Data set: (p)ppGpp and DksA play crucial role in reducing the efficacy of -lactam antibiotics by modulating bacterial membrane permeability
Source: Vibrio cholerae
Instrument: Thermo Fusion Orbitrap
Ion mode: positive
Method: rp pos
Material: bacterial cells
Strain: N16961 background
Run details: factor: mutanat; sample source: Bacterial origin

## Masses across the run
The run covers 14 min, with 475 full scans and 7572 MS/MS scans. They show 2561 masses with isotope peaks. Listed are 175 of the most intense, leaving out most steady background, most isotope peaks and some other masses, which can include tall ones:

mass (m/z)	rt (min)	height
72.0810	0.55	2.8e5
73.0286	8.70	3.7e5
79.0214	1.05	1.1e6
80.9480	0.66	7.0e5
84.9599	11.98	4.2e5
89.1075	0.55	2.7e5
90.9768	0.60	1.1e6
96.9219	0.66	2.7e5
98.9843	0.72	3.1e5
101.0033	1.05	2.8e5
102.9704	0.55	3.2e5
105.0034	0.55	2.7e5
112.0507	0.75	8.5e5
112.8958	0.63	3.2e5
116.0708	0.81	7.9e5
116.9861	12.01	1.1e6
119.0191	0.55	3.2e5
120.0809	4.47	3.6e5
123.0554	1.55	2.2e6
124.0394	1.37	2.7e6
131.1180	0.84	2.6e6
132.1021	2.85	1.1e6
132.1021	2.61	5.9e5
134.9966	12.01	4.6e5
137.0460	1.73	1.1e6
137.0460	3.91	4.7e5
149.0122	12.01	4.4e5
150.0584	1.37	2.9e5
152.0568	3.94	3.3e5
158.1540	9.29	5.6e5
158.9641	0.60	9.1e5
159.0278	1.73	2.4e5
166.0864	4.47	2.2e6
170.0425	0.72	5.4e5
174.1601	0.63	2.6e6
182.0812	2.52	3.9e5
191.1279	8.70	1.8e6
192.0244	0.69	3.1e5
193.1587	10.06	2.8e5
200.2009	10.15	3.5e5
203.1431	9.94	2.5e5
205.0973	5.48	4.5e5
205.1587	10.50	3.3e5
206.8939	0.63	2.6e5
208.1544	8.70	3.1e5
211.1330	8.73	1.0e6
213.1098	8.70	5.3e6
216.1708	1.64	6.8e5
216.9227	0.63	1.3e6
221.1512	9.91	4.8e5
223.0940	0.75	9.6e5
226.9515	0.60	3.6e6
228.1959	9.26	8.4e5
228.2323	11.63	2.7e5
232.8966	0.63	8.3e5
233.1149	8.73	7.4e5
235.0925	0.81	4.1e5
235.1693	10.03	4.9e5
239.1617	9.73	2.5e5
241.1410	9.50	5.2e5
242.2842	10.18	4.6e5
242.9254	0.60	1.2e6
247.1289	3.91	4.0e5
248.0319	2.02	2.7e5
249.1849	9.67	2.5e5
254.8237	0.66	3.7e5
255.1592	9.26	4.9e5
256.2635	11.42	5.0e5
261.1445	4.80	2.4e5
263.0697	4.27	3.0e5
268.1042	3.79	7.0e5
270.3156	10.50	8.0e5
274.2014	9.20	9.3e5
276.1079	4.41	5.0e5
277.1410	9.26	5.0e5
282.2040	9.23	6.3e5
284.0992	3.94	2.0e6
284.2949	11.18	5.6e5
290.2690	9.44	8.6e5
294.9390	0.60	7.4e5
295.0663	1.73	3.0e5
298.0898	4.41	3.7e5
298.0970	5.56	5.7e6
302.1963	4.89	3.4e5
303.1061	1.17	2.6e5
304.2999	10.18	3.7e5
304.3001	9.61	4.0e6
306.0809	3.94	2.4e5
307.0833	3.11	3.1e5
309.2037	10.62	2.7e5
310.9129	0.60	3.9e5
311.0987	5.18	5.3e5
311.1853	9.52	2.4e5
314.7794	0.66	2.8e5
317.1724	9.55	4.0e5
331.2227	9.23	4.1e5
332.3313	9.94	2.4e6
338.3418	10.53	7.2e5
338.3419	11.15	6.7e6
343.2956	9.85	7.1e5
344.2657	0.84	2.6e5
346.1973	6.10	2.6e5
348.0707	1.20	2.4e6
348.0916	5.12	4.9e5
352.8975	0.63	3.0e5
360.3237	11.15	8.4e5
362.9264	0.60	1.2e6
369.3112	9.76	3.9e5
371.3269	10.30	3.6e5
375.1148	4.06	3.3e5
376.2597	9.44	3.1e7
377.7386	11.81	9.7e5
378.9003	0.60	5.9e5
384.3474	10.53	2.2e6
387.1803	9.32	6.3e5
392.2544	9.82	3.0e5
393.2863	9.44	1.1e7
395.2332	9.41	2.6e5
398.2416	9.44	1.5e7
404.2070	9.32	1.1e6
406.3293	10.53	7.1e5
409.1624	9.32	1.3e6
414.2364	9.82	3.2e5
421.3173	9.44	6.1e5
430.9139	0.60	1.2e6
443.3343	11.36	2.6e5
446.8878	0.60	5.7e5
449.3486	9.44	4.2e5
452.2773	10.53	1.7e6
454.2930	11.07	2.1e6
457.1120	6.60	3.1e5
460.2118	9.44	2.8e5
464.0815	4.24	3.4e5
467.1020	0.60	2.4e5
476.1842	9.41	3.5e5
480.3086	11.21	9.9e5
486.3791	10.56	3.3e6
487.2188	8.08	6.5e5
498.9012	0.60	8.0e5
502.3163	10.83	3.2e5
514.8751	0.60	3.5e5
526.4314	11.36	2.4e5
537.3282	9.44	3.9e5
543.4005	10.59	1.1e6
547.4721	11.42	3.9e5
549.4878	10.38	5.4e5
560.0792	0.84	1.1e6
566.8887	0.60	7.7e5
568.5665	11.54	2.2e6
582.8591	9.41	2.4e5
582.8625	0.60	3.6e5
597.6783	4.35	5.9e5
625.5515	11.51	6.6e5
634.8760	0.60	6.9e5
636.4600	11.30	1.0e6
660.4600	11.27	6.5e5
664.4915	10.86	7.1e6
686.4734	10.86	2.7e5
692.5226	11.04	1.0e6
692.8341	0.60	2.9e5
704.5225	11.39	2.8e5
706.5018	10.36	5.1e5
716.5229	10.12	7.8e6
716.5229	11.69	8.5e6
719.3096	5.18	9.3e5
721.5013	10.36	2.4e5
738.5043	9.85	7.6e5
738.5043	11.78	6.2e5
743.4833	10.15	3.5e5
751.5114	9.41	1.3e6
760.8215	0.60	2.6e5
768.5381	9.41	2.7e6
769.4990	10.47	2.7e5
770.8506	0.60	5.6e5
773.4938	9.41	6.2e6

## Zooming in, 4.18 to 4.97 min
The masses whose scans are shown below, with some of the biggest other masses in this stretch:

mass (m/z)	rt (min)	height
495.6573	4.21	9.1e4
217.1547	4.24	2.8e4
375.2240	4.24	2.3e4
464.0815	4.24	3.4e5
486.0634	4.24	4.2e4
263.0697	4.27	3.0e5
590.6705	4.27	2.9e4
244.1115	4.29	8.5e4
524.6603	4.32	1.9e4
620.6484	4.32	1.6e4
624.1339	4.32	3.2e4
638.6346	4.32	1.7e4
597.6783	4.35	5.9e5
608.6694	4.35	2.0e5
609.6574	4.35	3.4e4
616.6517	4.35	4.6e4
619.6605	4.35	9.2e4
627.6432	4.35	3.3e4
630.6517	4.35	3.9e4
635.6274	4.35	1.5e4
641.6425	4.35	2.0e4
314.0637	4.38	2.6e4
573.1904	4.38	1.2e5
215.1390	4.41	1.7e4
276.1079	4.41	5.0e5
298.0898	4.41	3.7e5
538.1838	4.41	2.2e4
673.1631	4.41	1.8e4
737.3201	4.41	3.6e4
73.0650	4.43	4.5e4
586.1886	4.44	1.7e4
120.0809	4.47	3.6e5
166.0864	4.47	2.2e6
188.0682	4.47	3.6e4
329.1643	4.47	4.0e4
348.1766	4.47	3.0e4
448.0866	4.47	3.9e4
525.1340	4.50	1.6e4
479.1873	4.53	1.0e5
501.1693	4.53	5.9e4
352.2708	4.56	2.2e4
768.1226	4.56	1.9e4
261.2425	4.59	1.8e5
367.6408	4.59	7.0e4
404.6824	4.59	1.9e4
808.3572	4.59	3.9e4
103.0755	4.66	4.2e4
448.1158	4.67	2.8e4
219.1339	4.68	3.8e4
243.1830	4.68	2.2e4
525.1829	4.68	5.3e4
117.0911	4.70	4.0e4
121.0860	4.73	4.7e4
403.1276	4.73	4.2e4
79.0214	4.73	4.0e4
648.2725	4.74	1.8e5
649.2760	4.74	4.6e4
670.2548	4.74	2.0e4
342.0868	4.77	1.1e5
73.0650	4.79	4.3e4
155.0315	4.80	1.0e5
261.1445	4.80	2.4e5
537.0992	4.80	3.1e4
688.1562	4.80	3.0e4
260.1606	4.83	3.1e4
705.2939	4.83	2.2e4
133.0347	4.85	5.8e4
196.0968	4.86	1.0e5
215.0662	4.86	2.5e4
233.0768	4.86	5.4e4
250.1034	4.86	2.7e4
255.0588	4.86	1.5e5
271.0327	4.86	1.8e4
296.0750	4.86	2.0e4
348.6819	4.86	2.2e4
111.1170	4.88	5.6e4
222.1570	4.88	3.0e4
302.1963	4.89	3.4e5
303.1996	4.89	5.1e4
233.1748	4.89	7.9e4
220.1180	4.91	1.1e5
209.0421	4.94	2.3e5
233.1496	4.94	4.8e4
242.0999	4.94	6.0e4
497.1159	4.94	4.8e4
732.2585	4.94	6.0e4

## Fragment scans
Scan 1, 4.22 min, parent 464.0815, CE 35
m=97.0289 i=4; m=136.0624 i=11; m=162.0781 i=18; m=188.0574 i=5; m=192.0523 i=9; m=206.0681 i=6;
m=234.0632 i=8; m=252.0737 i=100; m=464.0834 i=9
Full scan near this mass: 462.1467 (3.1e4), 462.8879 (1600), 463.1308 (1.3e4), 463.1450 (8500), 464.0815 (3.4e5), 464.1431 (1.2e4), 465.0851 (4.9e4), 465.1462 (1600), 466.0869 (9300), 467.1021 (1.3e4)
Putatively 2-[[9-[(2S,3S,4R,5R)-3,4-dihydroxy-5-(phosphonooxymethyl)oxolan-2-yl]purin-6-yl]amino]butanedioic acid (C14H18N5O11P, [M+H]+): O=C(O)CC(Nc1ncnc2c1ncn2C1OC(COP(=O)(O)O)C(O)C1O)C(=O)O.
Peak assignments:
- 97.0289 C5H5O2+
- 136.0624 C5H6N5+ protonated adenine
- 162.0781 C7H8N5+
- 188.0574 C8H6N5O+
- 192.0523 C7H6N5O2+
- 206.0681 C8H8N5O2+
- 234.0632 C9H8N5O3+
- 252.0737 C9H10N5O4+ from *n1cnc2c(NC(CC(=O)O)C(=O)O)ncnc21
- 464.0834 C14H19N5O11P+ precursor

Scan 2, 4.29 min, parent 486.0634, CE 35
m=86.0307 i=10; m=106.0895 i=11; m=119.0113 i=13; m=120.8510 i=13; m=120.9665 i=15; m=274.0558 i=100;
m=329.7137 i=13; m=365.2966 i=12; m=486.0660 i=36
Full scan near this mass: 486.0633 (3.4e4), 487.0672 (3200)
Appears at about the same time as scan 1, and the two masses fit one molecule, C14H18N5O11P, as [M+H]+ there and [M+Na]+ here. From this scan alone: [M+Na]+ of C14H18N5O11P, probably N(6)-(1,2-dicarboxyethyl)-AMP, O=C(O)CC(Nc1ncnc2c1ncn2C1OC(COP(=O)(O)O)C(O)C1O)C(=O)O. (p = 0.89). Likely class: Purine nucleotides. This ion alone may not settle the call.
Peak assignments:
- 119.0113 C5H4NaO2+
- 486.0660 C14H18N5NaO11P+ precursor

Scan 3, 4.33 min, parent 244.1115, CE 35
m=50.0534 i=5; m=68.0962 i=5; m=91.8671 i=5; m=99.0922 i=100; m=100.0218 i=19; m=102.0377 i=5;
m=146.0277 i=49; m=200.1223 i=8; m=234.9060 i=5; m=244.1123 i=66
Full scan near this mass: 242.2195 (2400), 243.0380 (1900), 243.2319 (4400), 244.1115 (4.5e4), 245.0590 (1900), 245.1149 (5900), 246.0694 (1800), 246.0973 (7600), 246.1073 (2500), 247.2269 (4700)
Best ion formula, uncertain: C10H18N3O2S+. (p = 0.81).
Peak assignments:
- 99.0922 C5H11N2+
- 100.0218 C4H6NS+
- 102.0377 C4H8NS+
- 146.0277 C5H8NO2S+ (loss of C5H10N2)
- 200.1223 C9H18N3S+ (loss of CO2)
- 244.1123 C10H18N3O2S+ precursor

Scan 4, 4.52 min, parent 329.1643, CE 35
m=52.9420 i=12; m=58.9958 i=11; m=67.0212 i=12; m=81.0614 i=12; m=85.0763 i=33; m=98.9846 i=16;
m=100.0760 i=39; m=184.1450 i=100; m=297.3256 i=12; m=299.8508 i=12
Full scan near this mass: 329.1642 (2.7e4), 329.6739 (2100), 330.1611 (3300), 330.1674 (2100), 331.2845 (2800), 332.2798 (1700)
Fragments with one fitting formula: 100.0760 C5H10NO+, 85.0763 C4H9N2+. Formula candidates: C14H25N4O3S+, score 0.29. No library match.

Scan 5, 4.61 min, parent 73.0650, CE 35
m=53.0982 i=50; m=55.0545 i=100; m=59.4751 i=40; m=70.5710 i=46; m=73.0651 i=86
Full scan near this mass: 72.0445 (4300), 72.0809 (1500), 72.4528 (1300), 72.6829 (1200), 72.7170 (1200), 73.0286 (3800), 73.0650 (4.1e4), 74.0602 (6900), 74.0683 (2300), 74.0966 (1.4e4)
Ion formula C4H9O+; adduct and structure open. A better scan would help confirm this.

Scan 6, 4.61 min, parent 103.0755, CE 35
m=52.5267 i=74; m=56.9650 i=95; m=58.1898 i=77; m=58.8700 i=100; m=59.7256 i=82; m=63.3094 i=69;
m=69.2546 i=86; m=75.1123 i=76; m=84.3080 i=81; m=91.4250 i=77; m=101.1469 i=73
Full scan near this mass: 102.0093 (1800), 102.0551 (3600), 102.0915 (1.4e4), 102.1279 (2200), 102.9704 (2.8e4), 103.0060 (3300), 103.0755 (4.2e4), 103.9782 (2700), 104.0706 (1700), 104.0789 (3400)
Ion formula C5H11O2+; adduct and structure open. A better scan would help confirm this. Much of the strong signal is not assigned to this ion.

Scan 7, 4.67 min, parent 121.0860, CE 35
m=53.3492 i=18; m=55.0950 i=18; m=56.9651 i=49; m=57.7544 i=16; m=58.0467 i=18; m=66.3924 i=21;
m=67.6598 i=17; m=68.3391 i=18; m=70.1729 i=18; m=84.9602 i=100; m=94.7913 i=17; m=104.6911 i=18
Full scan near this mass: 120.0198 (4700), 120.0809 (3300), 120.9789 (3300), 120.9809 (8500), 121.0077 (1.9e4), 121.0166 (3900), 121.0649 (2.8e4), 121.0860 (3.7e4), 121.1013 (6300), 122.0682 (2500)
Best ion formula, uncertain: C5H13O3+. Much of the strong signal is not assigned to this ion. The spectrum may be mixed.

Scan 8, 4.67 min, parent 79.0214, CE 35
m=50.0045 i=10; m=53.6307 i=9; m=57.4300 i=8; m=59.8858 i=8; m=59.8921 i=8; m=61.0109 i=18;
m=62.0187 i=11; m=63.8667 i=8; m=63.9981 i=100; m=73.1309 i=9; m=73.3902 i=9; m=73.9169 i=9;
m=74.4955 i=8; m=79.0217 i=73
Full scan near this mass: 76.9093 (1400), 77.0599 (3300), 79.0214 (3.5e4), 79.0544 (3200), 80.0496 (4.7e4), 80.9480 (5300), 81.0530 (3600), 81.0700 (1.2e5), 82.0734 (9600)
Likely formula C2H6OS ([M+H]+, ion C2H7OS+). A better scan would help confirm this. (p = 0.71).
Possible structures for C2H6OS [M+H]+ (probability):
- Dimethyl sulfoxide, C[S+](C)[O-] (37%)
- 2-Mercaptoethanol, OCCS (14%)
- 1-sulfanylethanol, CC(O)S (4%)
- none of these (45%)
Peak assignments:
- 61.0109 C2H5S+ (loss of H2O)
- 79.0217 C2H7OS+ precursor

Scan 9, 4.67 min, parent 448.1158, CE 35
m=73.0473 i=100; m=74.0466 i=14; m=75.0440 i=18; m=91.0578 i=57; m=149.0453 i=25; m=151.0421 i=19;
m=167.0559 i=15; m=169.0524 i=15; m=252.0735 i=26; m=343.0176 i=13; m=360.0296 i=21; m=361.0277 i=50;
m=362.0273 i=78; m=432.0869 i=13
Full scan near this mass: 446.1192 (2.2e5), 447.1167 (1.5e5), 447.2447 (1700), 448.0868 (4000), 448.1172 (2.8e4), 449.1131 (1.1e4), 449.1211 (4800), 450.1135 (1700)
Likely metal adduct ion. (p = 0.89)

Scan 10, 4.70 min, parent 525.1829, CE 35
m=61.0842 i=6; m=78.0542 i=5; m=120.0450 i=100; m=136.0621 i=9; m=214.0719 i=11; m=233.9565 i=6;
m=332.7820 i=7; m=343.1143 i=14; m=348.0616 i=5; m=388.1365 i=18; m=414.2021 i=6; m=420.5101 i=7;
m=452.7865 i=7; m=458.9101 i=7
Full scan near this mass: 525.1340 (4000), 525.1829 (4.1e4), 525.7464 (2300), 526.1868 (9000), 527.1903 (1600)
Tentatively Nc1ccc(C(=O)NC(CCC(=O)NC(CCC(=O)NC(CCC(=O)O)C(=O)O)C(=O)O)C(=O)O)cc1 (C22H28N4O11, [M+H]+). (p = 0.65).
Possible structures for C22H28N4O11 [M+H]+ (probability):
- Nc1ccc(C(=O)NC(CCC(=O)NC(CCC(=O)NC(CCC(=O)O)C(=O)O)C(=O)O)C(=O)O)cc1 (65%)
- none of these (35%)
Peak assignments:
- 120.0450 C7H6NO+
- 214.0719 C9H12NO5+
- 343.1143 C14H19N2O8+
- 388.1365 C15H22N3O9+

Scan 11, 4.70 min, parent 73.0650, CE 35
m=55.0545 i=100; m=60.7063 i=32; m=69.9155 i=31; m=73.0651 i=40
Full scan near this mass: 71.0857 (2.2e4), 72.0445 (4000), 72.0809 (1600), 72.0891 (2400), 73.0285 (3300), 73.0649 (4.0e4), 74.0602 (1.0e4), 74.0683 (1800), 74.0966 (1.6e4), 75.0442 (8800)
Ion formula C4H9O+; adduct and structure open. (p = 0.98).
Possible structures for C4H8O [M+H]+ (probability):
- 2-methylpropanal, CC(C)C=O (14%)
- Butanone, CCC(C)=O (8%)
- Butanal, CCCC=O (4%)
- none of these (74%)
Peak assignments:
- 55.0545 C4H7+ (loss of H2O)
- 73.0651 C4H9O+ precursor

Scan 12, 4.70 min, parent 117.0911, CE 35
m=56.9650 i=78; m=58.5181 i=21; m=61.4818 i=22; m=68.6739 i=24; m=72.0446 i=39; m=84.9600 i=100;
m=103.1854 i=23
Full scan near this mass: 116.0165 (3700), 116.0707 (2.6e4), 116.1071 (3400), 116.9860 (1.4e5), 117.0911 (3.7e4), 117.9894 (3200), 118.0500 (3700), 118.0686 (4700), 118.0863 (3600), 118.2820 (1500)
Likely formula C6H12O2 ([M+H]+, ion C6H13O2+). Much of the strong signal is not assigned to this ion. The spectrum may be mixed.

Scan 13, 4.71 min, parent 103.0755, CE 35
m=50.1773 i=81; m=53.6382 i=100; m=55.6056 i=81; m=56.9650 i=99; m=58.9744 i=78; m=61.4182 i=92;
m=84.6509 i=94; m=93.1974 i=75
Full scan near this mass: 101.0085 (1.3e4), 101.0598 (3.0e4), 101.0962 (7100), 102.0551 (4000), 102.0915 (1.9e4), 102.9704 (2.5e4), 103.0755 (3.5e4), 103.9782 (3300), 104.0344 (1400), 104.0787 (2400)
Ion formula C5H11O2+; adduct and structure open. A better scan would help confirm this. Much of the strong signal is not assigned to this ion.

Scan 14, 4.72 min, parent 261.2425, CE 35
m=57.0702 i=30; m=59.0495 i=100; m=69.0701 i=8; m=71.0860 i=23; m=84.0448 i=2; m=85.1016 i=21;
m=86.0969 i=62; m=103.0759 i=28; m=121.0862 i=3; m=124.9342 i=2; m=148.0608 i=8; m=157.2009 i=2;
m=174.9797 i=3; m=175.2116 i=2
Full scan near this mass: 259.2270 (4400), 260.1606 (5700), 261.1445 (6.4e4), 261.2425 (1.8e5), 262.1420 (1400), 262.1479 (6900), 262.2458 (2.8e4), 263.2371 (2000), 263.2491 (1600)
Fragments with one fitting formula: 103.0759 C5H11O2+, 85.1016 C6H13+, 71.0860 C5H11+, 59.0495 C3H7O+, 57.0702 C4H9+. No formula scored well. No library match.

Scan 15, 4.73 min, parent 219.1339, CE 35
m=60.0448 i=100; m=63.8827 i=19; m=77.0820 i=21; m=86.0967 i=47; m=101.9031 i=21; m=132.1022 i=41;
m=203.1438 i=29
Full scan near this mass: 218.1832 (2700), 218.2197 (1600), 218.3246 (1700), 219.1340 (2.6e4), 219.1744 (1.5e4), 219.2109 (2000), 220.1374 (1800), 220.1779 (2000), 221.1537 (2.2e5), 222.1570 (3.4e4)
Likely formula C9H18N2O4 ([M+H]+, ion C9H19N2O4+). (p = 0.98). Likely class: Carboxylic acids and derivatives.
Possible structures for C9H18N2O4 [M+H]+ (probability):
- Serylleucine, CC(C)CC(NC(=O)C(N)CO)C(=O)O (22%)
- none of these (78%)
Peak assignments:
- 60.0448 C2H6NO+
- 86.0967 C5H12N+
- 132.1022 C6H14NO2+ (loss of C3H5NO2)

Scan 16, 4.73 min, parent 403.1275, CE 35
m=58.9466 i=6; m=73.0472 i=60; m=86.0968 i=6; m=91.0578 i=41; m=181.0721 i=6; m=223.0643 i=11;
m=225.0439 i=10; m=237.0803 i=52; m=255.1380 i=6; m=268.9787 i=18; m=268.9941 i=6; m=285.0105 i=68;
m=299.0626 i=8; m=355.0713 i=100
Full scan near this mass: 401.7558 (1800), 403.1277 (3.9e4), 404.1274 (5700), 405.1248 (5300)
Likely siloxane background ion. (p = 0.95)

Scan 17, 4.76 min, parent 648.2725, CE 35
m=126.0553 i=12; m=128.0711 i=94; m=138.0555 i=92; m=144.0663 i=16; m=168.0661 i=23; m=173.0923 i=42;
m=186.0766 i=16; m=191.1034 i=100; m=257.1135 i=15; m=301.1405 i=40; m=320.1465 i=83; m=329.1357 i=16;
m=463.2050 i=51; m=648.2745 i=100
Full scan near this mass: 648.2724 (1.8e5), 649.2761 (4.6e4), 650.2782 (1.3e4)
Likely formula C26H41N5O14 ([M+H]+, ion C26H42N5O14+). (p = 0.80).
Possible structures (probability):
- CC(=O)NC1C2OCC(O2)C(O)C1OC(C)C(=O)NC(C)C(=O)NC(CCC(=O)NC(CCCC(N)C(=O)O)C(=O)O)C(=O)O as [M+H]+ (21%)
- CC(=O)NC1C(O)OC(CO)C(O)C1OC(C)C(=O)NC(C)C(=O)NC(CCC(=O)NC(CCCC(N)C(=O)O)C(=O)O)C(=O)O as [M+H-H2O]+ (13%)
- none of these (66%)
Peak assignments:
- 126.0553 C6H8NO2+
- 128.0711 C6H10NO2+
- 138.0555 C7H8NO2+
- 144.0663 C6H10NO3+
- 168.0661 C8H10NO3+
- 173.0923 C7H13N2O3+
- 186.0766 C8H12NO4+
- 191.1034 C7H15N2O4+
- 257.1135 C11H17N2O5+
- 301.1405 C13H21N2O6+
- 320.1465 C12H22N3O7+
- 329.1357 C14H21N2O7+
- 648.2745 C26H42N5O14+ precursor

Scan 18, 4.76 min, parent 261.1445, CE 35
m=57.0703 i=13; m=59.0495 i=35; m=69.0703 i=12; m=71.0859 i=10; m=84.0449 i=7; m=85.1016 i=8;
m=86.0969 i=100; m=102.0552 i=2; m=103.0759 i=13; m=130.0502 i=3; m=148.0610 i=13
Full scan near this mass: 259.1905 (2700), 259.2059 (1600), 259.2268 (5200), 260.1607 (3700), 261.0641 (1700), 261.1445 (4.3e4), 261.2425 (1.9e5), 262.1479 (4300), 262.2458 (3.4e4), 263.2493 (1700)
Likely formula C11H20N2O5 ([M+H]+, ion C11H21N2O5+). (p = 0.89) Likely class: Carboxylic acids and derivatives. The spectrum may be mixed.
Possible structures for C11H20N2O5 [M+H]+ (probability):
- Isoleucylglutamate, CCC(C)C(N)C(=O)NC(CCC(=O)O)C(=O)O (15%)
- Leu-Glu, CC(C)CC(N)C(=O)NC(CCC(=O)O)C(=O)O (14%)
- none of these (71%)
Peak assignments:
- 57.0703 C4H9+
- 59.0495 C3H7O+
- 69.0703 C5H9+
- 71.0859 C5H11+
- 84.0449 C4H6NO+
- 85.1016 C6H13+
- 86.0969 C5H12N+
- 103.0759 C5H11O2+
- 148.0610 C5H10NO4+

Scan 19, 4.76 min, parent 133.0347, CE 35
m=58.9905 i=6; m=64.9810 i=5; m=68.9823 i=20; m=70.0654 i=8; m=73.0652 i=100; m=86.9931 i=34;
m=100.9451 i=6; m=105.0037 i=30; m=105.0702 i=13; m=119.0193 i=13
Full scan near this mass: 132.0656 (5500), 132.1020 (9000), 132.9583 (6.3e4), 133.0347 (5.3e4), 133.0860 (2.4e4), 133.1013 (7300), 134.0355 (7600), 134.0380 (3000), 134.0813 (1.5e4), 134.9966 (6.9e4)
Probably not a sample metabolite as such: magnesium adduct ion, MgC3H9O4+. (p = 0.97) The spectrum may be mixed.

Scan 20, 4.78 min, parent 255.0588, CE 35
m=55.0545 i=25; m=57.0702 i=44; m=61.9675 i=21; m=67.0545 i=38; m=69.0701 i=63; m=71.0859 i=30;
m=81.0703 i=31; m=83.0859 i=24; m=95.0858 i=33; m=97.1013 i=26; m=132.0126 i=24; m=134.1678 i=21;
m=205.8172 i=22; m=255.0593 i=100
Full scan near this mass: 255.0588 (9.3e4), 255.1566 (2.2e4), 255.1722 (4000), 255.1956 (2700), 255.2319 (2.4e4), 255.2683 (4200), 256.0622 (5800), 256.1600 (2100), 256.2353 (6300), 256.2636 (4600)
Ion formula C8H12N2NaO6+; adduct and structure open. (p = 0.95). Likely class: Carboxylic acids and derivatives. This ion alone may not settle the call.
Peak assignments:
- 55.0545 C4H7+
- 57.0702 C4H9+
- 67.0545 C5H7+
- 69.0701 C5H9+
- 71.0859 C5H11+
- 81.0703 C6H9+
- 83.0859 C6H11+
- 95.0858 C7H11+
- 255.0593 C8H12N2NaO6+ precursor

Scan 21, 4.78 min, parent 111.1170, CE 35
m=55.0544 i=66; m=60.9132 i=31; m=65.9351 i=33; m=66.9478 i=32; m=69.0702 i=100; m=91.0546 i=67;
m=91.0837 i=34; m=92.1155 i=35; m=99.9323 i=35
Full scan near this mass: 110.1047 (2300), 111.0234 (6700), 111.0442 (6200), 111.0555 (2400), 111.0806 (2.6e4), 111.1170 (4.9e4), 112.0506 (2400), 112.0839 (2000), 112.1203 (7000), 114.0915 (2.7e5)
Ion formula C8H15+; adduct and structure open. A better scan would help confirm this. Much of the strong signal is not assigned to this ion.

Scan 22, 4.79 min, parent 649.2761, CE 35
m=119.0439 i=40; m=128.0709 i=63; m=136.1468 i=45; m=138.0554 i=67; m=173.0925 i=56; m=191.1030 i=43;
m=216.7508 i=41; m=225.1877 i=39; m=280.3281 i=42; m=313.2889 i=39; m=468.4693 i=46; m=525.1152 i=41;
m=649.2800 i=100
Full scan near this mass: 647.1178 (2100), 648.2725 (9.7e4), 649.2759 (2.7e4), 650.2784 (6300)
Best ion formula, uncertain: C26H42N5O14+. The selected precursor is its M+1 isotope peak.

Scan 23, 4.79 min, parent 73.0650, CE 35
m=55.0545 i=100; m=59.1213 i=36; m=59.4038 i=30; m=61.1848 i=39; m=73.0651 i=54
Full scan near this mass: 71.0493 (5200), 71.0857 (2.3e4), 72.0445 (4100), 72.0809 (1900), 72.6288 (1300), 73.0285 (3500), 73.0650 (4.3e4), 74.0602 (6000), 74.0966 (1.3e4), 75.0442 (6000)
Ion formula C4H9O+; adduct and structure open. A better scan would help confirm this.

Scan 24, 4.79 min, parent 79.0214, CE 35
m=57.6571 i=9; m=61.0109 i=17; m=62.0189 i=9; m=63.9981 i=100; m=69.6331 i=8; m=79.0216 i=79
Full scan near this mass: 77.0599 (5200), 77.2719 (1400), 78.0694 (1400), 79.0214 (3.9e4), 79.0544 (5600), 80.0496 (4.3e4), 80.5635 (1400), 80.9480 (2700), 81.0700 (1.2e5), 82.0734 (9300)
C2H6OS, seen as [M+H]+; assigned to Dimethyl sulfoxide, C[S+](C)[O-]. (p = 0.90).
Possible structures for C2H6OS [M+H]+ (probability):
- Dimethyl sulfoxide, C[S+](C)[O-] (90%)
- none of these (10%)
Peak assignments:
- 61.0109 C2H5S+ (loss of H2O)
- 79.0216 C2H7OS+ precursor

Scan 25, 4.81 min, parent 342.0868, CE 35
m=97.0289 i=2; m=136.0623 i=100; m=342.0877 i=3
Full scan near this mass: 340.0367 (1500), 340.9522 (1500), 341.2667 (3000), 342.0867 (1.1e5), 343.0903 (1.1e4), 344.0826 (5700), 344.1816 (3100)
Best ion formula, uncertain: C12H16N5O5S+. (p = 0.59).
Possible structures for C12H15N5O5S [M+H]+ (probability):
- Nc1ncnc2c1ncn2C1OC(SCCC(=O)O)C(O)C1O (8%)
- Nc1ncnc2c1ncn2C1OC(CSCC(=O)O)C(O)C1O (in silico) (6%)
- Nc1ncnc2c1ncn2C1OC(CO)C(O)C1SCC(=O)O (4%)
- none of these (82%)
Peak assignments:
- 136.0623 C5H6N5+
- 342.0877 C12H16N5O5S+ precursor

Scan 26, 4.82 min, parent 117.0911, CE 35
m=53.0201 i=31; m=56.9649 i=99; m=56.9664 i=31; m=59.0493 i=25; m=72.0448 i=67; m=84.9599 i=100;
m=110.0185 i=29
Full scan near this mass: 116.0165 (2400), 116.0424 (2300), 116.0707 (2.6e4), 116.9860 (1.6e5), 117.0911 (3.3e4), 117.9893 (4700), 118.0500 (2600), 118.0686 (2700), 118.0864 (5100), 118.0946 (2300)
Likely formula C6H12O2 ([M+H]+, ion C6H13O2+). Much of the strong signal is not assigned to this ion. The spectrum may be mixed.

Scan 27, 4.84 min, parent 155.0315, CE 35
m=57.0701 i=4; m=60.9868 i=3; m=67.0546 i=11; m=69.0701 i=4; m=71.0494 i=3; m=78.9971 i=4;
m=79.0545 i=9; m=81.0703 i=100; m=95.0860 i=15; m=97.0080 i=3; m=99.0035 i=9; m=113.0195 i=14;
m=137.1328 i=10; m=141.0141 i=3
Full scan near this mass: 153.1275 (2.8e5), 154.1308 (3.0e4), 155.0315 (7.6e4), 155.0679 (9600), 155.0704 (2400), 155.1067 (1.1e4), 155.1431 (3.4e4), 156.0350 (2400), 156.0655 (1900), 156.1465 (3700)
Best ion formula, uncertain: C5H8NaO4+. Much of the strong signal is not assigned to this ion.

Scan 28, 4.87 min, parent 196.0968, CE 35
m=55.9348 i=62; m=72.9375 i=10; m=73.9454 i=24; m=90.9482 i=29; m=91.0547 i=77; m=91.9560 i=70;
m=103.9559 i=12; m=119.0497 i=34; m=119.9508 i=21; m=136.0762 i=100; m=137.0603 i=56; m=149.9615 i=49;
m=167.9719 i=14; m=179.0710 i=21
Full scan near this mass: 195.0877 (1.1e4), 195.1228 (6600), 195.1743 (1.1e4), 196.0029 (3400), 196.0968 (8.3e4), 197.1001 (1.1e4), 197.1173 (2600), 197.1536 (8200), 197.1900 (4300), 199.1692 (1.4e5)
Tentatively Tyrosine methyl ester, COC(=O)C(N)Cc1ccc(O)cc1 (C10H13NO3, [M+H]+). (p = 0.58).
Possible structures for C10H13NO3 [M+H]+ (probability):
- Tyrosine methyl ester, COC(=O)C(N)Cc1ccc(O)cc1 (58%)
- none of these (42%)
Peak assignments:
- 91.0547 C7H7+
- 119.0497 C8H7O+ (loss of C2H7NO2)
- 136.0762 C8H10NO+ (loss of C2H4O2)
- 137.0603 C8H9O2+ (loss of C2H5NO)
- 179.0710 C10H11O3+ (loss of NH3)

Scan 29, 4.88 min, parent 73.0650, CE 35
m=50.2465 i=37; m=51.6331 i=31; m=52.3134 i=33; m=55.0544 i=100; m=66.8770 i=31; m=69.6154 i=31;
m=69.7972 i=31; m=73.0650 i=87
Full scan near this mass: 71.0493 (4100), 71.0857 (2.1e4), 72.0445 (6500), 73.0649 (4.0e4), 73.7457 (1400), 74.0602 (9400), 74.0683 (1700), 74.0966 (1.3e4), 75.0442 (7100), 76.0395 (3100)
Ion formula C4H9O+; adduct and structure open. A better scan would help confirm this. Much of the strong signal is not assigned to this ion.

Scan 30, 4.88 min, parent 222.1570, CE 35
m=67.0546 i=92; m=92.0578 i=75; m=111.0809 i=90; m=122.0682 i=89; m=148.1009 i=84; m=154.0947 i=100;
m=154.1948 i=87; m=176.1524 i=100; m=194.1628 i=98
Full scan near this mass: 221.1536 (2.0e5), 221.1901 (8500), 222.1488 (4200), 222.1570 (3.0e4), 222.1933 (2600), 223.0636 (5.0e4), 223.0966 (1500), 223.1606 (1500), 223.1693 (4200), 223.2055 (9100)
Ion formula C14H21O2+; adduct and structure open. The selected precursor is its M+1 isotope peak.

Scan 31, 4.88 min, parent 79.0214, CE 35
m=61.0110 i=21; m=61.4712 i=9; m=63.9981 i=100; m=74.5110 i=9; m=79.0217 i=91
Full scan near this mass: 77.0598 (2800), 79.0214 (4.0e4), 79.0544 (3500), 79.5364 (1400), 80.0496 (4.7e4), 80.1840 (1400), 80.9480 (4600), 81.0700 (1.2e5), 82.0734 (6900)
C2H6OS, seen as [M+H]+; assigned to Dimethyl sulfoxide, C[S+](C)[O-]. (p = 0.90).
Possible structures for C2H6OS [M+H]+ (probability):
- Dimethyl sulfoxide, C[S+](C)[O-] (90%)
- none of these (10%)
Peak assignments:
- 61.0110 C2H5S+ (loss of H2O)
- 79.0217 C2H7OS+ precursor

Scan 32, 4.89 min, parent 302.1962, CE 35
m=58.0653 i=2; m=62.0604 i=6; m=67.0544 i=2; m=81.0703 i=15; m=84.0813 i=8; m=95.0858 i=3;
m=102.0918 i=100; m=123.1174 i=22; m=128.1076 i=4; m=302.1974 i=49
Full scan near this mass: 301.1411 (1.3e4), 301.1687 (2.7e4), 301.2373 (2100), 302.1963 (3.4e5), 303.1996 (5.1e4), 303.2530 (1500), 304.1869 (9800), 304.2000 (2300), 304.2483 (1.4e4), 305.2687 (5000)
Tentatively CC1(C)CC(OC(=O)CCC(=O)O)CC(C)(C)N1CCO (C15H27NO5, [M+H]+). (p = 0.65).
Possible structures for C15H27NO5 [M+H]+ (probability):
- CC1(C)CC(OC(=O)CCC(=O)O)CC(C)(C)N1CCO (65%)
- CC1(C)CC(O)CC(C)(C)N1CCOC(=O)CCC(=O)O (5%)
- CCON1C(C)(C)CC(OC(=O)CCC(=O)O)CC1(C)C (4%)
- CC(O)N1C(C)(C)CC(OC(=O)CCC(=O)O)CC1(C)C (3%)
- none of these (23%)
Peak assignments:
- 62.0604 C2H8NO+
- 81.0703 C6H9+
- 84.0813 C5H10N+
- 102.0918 C5H12NO+
- 123.1174 C9H15+
- 128.1076 C7H14NO+
- 302.1974 C15H28NO5+ precursor

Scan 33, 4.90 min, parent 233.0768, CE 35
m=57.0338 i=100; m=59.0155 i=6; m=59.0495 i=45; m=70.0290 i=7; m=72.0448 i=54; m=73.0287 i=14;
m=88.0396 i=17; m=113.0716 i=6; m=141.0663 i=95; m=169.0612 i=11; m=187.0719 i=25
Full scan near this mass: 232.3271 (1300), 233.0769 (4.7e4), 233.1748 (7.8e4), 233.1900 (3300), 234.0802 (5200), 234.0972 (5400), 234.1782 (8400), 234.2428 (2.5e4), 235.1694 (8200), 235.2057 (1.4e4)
Comes out with scan 20, and together they fit one molecule, C8H12N2O6, as [M+Na]+ there and [M+H]+ here. Tentatively CC(NC(=O)C(=O)NC(C)C(=O)O)C(=O)O (C8H12N2O6, [M+H]+). (p = 0.64) The spectrum may be mixed.
Possible structures for C8H12N2O6 [M+H]+ (probability):
- CC(NC(=O)C(=O)NC(C)C(=O)O)C(=O)O (64%)
- none of these (36%)
Peak assignments:
- 57.0338 C3H5O+
- 59.0495 C3H7O+
- 70.0290 C3H4NO+
- 72.0448 C3H6NO+
- 73.0287 C3H5O2+
- 88.0396 C3H6NO2+
- 113.0716 C5H9N2O+
- 141.0663 C6H9N2O2+ (loss of C2H4O4)
- 169.0612 C7H9N2O3+ (loss of CH2O2 + H2O)
- 187.0719 C7H11N2O4+ (loss of CH2O2)

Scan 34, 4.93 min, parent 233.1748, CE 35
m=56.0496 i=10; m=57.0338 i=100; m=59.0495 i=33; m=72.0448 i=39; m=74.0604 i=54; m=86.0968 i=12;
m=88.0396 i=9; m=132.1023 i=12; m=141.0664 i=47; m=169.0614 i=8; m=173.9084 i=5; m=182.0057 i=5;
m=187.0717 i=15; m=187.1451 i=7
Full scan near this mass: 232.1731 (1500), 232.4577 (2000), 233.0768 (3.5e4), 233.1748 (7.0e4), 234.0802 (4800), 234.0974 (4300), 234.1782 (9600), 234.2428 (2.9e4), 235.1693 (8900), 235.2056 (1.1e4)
Fragments with one fitting formula: 86.0968 C5H12N+, 59.0495 C3H7O+, 57.0338 C3H5O+, 56.0496 C3H6N+. No formula scored well. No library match.

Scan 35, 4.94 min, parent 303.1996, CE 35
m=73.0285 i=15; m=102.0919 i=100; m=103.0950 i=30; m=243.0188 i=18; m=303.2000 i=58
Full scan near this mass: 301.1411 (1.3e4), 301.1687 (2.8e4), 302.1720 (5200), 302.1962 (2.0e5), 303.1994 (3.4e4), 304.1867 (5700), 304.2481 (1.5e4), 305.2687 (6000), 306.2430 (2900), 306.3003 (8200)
Best ion formula, uncertain: C15H28NO5+. The selected precursor is its M+1 isotope peak. (p = 0.75)

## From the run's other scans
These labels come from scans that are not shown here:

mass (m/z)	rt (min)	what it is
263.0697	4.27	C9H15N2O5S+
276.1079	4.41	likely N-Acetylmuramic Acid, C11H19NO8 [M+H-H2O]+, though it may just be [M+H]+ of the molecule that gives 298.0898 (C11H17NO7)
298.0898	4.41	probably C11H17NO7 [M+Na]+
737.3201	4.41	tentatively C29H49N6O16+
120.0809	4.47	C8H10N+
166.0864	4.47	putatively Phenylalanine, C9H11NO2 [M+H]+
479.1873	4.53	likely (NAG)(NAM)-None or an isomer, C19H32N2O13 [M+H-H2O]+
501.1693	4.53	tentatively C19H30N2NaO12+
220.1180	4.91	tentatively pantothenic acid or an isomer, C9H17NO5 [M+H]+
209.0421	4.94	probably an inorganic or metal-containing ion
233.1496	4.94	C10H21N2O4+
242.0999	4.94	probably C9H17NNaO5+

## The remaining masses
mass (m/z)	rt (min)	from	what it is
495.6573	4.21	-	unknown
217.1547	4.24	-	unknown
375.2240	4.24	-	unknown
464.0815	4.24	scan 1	putatively 2-[[9-[(2S,3S,4R,5R)-3,4-dihydroxy-5-(phosphonooxymethyl)oxolan-2-yl]purin-6-yl]amino]butanedioic acid, C14H18N5O11P [M+H]+
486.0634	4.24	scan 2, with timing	likely N(6)-(1,2-dicarboxyethyl)-AMP, C14H18N5O11P [M+Na]+, though it may just be [M+Na]+ of the molecule that gives 464.0815 (C14H18N5O11P)
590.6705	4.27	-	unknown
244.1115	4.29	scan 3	tentatively C10H18N3O2S+
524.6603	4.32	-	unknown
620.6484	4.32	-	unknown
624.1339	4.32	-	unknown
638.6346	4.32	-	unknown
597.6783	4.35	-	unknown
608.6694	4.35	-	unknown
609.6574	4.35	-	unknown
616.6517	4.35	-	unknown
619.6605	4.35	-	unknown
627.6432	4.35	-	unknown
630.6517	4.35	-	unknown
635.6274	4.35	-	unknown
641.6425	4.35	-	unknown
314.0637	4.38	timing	probably [M+K]+ of the molecule that gives 298.0898 (C11H17NO7)
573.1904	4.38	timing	probably [2M+Na]+ of the molecule that gives 298.0898 (C11H17NO7)
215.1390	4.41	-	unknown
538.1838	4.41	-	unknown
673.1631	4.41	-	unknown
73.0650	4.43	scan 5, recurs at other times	probably C4H9O+ (perhaps background, or a peak's tail)
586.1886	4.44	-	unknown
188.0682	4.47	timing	probably [M+Na]+ of the molecule that gives 166.0864 (putatively Phenylalanine)
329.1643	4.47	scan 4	unknown
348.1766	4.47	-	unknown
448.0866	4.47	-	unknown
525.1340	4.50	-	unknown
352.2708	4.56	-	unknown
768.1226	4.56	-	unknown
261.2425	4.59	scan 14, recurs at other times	unknown (perhaps background, or a peak's tail)
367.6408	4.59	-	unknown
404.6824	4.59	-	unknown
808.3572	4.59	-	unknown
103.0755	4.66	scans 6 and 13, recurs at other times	probably C5H11O2+ (the spectrum may be mixed) (perhaps background, or a peak's tail)
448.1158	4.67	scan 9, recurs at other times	probably a metal adduct ion (perhaps background, or a peak's tail)
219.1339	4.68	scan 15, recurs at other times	probably C9H18N2O4 [M+H]+ (perhaps background, or a peak's tail)
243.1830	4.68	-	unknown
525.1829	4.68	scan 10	tentatively Nc1ccc(C(=O)NC(CCC(=O)NC(CCC(=O)NC(CCC(=O)O)C(=O)O)C(=O)O)C(=O)O)cc1, C22H28N4O11 [M+H]+
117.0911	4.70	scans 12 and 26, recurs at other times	probably C6H12O2 [M+H]+ (the spectrum may be mixed) (perhaps background, or a peak's tail)
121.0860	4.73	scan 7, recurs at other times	tentatively C5H13O3+ (the spectrum may be mixed) (perhaps background, or a peak's tail)
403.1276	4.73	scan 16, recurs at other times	probably a siloxane background ion (perhaps background, or a peak's tail)
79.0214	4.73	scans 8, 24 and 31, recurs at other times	Dimethyl sulfoxide, C2H6OS [M+H]+, usually a lab contaminant (perhaps background, or a peak's tail)
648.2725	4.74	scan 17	probably C26H41N5O14 [M+H]+
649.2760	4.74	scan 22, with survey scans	probably an isotope peak of 648.2725
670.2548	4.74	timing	probably [M+Na]+ of the molecule that gives 648.2725 (C26H41N5O14)
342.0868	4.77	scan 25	tentatively C12H16N5O5S+
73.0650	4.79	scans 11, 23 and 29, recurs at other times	C4H9O+ (perhaps background, or a peak's tail)
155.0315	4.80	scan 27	tentatively C5H8NaO4+ (the spectrum may be mixed)
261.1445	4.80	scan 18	probably C11H20N2O5 [M+H]+ (the spectrum may be mixed)
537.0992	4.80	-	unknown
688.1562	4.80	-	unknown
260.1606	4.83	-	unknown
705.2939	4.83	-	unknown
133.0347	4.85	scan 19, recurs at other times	probably a magnesium adduct ion (perhaps background, or a peak's tail)
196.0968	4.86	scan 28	tentatively Tyrosine methyl ester, C10H13NO3 [M+H]+
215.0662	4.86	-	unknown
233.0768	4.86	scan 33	tentatively CC(NC(=O)C(=O)NC(C)C(=O)O)C(=O)O, C8H12N2O6 [M+H]+ (the spectrum may be mixed)
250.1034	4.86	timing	probably [M+NH4]+ of the molecule that gives 233.0768 (tentatively CC(NC(=O)C(=O)NC(C)C(=O)O)C(=O)O)
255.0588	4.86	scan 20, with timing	probably [M+Na]+ of the molecule that gives 233.0768 (tentatively CC(NC(=O)C(=O)NC(C)C(=O)O)C(=O)O)
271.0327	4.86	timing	probably [M+K]+ of the molecule that gives 233.0768 (tentatively CC(NC(=O)C(=O)NC(C)C(=O)O)C(=O)O)
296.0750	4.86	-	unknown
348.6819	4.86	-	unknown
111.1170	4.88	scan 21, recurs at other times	probably C8H15+ (the spectrum may be mixed) (perhaps background, or a peak's tail)
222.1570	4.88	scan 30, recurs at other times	perhaps an isotope peak of C14H21O2+ (perhaps background, or a peak's tail)
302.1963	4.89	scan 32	tentatively CC1(C)CC(OC(=O)CCC(=O)O)CC(C)(C)N1CCO, C15H27NO5 [M+H]+, usually a lab contaminant
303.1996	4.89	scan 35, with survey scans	probably an isotope peak of 302.1963
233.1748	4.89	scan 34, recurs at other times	unknown (perhaps background, or a peak's tail)
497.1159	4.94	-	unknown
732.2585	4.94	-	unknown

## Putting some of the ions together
- At 4.41 min, 3 masses probably come from one molecule, C11H17NO7: 298.0898 [M+Na]+, 314.0637 [M+K]+ and 573.1904 [2M+Na]+.
- At 4.47 min, 2 masses probably come from one molecule, putatively Phenylalanine (C9H11NO2): 166.0864 [M+H]+ and 188.0682 [M+Na]+.
- At 4.74 min, 2 masses probably come from one molecule, C26H41N5O14: 648.2725 [M+H]+ and 670.2548 [M+Na]+.
- At 4.86 min, 4 masses probably come from one molecule, tentatively CC(NC(=O)C(=O)NC(C)C(=O)O)C(=O)O (C8H12N2O6): 233.0768 [M+H]+, 255.0588 [M+Na]+, 250.1034 [M+NH4]+ and 271.0327 [M+K]+.